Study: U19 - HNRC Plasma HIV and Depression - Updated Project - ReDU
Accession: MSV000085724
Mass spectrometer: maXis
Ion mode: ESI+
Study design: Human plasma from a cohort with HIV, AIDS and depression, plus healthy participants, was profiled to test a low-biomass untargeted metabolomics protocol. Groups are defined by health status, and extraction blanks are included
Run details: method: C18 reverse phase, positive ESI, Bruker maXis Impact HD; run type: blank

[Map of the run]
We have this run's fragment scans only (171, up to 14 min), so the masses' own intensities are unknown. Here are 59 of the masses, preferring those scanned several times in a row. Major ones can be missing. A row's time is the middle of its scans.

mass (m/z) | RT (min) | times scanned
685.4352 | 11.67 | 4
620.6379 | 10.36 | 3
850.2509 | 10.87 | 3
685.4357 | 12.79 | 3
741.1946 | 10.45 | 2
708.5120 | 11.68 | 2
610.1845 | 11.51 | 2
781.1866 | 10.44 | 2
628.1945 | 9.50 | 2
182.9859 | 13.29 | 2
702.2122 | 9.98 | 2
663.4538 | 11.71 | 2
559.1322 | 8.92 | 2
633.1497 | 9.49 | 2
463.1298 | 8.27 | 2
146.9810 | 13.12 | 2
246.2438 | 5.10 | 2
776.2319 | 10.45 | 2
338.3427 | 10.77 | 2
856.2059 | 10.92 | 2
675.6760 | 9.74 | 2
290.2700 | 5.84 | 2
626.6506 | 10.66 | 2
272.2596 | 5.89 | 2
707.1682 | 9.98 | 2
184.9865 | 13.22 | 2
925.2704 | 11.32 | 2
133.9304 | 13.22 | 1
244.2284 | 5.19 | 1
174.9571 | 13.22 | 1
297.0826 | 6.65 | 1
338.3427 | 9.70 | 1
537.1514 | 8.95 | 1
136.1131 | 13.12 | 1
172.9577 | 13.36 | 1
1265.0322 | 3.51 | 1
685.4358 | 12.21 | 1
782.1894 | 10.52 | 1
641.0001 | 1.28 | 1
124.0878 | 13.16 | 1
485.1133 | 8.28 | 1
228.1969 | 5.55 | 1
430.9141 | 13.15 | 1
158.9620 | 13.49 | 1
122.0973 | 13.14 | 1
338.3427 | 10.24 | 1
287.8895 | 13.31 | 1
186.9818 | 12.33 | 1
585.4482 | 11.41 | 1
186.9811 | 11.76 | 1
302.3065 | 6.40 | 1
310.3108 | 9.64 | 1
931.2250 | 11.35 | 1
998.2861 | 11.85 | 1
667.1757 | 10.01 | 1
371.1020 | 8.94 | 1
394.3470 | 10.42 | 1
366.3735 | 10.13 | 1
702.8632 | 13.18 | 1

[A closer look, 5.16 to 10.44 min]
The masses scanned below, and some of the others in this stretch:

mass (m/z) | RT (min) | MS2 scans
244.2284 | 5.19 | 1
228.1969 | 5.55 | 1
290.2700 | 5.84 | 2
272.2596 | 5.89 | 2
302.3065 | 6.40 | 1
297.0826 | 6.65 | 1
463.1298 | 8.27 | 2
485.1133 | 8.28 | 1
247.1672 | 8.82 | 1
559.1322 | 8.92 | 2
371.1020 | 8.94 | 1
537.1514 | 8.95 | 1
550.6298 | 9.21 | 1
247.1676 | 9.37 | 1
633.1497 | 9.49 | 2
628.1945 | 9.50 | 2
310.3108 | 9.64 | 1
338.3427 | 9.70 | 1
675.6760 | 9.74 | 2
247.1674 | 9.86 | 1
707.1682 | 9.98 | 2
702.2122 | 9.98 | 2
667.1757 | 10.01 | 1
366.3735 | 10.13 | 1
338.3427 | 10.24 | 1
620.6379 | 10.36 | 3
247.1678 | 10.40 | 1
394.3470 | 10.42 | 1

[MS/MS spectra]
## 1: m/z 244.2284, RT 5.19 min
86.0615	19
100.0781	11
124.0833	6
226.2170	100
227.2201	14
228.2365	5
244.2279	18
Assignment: Losses from the precursor: H2O to 226.2170. Candidate ion formulas, none certain: C14H30NO2+, score 0.66. If right, neutral C14H29NO2, [M+H]+. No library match.

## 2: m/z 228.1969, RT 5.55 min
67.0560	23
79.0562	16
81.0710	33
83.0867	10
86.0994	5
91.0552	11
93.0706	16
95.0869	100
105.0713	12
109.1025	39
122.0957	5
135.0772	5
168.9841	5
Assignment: Ion formula C13H26NO2+; adduct and structure open. This scan alone may not settle the call.

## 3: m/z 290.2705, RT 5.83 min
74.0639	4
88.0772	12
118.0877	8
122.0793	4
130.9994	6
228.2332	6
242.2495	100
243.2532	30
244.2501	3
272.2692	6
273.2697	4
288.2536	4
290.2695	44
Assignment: Candidate ion formulas, none certain: C16H36NO3+, score 0.33. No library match.

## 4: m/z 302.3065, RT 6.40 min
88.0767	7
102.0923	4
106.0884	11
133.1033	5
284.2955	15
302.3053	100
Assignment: Ion formula C18H40NO2+; adduct and structure open. Confidence 1.00.
Annotated peaks: 302.3053 C18H40NO2+ precursor | 284.2955 C18H38NO+ (H2O lost) | 102.0923 C5H12NO+ | 88.0767 C4H10NO+

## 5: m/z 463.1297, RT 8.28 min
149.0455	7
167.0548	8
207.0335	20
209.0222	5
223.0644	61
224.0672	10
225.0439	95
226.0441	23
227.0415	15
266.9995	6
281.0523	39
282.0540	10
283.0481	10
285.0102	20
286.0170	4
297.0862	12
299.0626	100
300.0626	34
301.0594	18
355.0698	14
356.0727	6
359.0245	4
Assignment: No confident formula. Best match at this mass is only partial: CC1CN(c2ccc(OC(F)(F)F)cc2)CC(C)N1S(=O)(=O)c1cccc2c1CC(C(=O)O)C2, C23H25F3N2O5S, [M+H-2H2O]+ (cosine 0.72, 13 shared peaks).

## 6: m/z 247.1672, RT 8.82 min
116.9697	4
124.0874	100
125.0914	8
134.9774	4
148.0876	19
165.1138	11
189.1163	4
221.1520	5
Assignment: Best ion formula, uncertain: C12H19N6+. Confidence 0.74.
Annotated peaks: 221.1520 C10H17N6+ (C2H2 lost) | 165.1138 C8H13N4+ (C4H6N2 lost) | 148.0876 C8H10N3+ (C4H9N3 lost) | 124.0874 C6H10N3+ (C6H9N3 lost)

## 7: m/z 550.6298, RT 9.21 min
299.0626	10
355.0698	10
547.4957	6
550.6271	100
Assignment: Reads as siloxane background ion. Confidence 0.95.

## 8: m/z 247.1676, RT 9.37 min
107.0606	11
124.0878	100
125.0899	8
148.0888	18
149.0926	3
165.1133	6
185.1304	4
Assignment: Best ion formula, uncertain: C12H19N6+. Confidence 0.74.
Annotated peaks: 165.1133 C8H13N4+ (C4H6N2 lost) | 124.0878 C6H10N3+ (C6H9N3 lost) | 107.0606 C6H7N2+ (C6H12N4 lost)

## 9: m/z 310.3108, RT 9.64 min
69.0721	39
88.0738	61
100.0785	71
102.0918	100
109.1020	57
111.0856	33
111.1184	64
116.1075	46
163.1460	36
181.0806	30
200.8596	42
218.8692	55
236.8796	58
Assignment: Tentatively the lipid FA 20:1 amide (C20H39NO, [M+H]+). Some main peaks are unassigned, so the spectrum may be mixed.

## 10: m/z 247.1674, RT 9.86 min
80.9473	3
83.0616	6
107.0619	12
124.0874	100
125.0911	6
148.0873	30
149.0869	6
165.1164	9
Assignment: Best ion formula, uncertain: C12H19N6+. This spectrum alone may not be enough to confirm it. Confidence 0.59.
Annotated peaks: 148.0873 C8H10N3+ (C4H9N3 lost) | 124.0874 C6H10N3+ (C6H9N3 lost)

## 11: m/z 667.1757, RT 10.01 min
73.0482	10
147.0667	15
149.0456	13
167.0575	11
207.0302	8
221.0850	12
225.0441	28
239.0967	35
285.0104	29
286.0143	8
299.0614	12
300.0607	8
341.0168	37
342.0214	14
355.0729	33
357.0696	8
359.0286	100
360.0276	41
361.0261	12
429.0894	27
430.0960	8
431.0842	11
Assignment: Reads as siloxane background ion. Confidence 0.95.

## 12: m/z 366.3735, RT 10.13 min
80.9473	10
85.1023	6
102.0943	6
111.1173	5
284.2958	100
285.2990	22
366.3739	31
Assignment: Tentatively N-cyclohexyloctadecanamide, CCCCCCCCCCCCCCCCCC(=O)NC1CCCCC1 or a related isomer (C24H47NO, [M+H]+). Confidence 0.65.
Annotated peaks: 366.3739 C24H48NO+ precursor | 284.2958 C18H38NO+ (C6H10 lost) | 111.1173 C8H15+ | 85.1023 C6H13+

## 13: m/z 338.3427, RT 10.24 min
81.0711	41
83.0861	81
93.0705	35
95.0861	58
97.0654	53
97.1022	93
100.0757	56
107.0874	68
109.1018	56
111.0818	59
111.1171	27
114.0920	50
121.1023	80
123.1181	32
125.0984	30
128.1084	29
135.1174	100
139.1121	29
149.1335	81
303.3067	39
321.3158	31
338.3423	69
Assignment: Ion C22H44NO+, likely [M+H]+ of C22H43NO; structure open. Confidence 0.96. Class: Fatty Acyls.
Annotated peaks: 338.3423 C22H44NO+ precursor | 321.3158 C22H41O+ (NH3 lost) | 303.3067 C22H39+ (H2O + NH3 lost) | 149.1335 C11H17+ | 139.1121 C9H15O+ (C13H29N lost) | 135.1174 C10H15+ | 121.1023 C9H13+ | 114.0920 C6H12NO+ | 111.1171 C8H15+ | 109.1018 C8H13+ | 100.0757 C5H10NO+ | 97.1022 C7H13+ | 97.0654 C6H9O+ | 95.0861 C7H11+ | 93.0705 C7H9+ | 83.0861 C6H11+ | 81.0711 C6H9+

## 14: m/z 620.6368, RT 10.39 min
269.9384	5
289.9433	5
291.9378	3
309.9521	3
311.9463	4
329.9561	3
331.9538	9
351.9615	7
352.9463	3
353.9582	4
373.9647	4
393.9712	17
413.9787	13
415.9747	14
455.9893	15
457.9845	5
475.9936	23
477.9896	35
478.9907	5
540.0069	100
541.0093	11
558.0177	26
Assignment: Reads as inorganic or metal-containing ion. This scan alone may not settle the call. Confidence 0.71.

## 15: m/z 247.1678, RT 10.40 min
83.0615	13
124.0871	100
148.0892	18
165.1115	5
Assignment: Best ion formula, uncertain: C12H19N6+. Confidence 0.74.
Annotated peaks: 124.0871 C6H10N3+ (C6H9N3 lost) | 83.0615 C4H7N2+ (C8H12N4 lost)

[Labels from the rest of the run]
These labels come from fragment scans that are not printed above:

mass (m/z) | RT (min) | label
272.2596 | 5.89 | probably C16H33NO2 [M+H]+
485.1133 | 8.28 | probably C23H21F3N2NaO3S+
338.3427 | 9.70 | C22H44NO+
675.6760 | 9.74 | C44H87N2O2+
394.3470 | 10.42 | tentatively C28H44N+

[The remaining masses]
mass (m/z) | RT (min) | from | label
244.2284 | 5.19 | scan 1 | unknown
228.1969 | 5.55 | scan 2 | probably C13H26NO2+
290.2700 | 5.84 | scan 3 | unknown
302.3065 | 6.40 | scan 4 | C18H40NO2+
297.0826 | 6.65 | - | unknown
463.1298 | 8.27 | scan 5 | unknown
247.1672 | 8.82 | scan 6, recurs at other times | tentatively C12H19N6+ (perhaps background, or a peak's tail)
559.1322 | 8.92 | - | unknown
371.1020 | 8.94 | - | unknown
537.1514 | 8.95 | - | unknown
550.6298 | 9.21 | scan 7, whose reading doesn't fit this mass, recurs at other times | unknown (perhaps background, or a peak's tail)
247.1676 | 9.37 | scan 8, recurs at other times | tentatively C12H19N6+ (perhaps background, or a peak's tail)
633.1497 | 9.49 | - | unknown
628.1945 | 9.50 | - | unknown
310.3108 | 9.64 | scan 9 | tentatively FA 20:1 amide, C20H39NO [M+H]+ (the spectrum may be mixed)
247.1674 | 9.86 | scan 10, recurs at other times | tentatively C12H19N6+ (perhaps background, or a peak's tail)
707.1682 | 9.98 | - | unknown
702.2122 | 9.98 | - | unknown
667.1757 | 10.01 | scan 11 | probably a siloxane background ion
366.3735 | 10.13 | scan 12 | tentatively N-cyclohexyloctadecanamide or an isomer, C24H47NO [M+H]+, usually a lab contaminant
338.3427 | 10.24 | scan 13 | probably C22H43NO [M+H]+
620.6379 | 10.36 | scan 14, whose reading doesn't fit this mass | unknown
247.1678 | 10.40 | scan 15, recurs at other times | tentatively C12H19N6+ (perhaps background, or a peak's tail)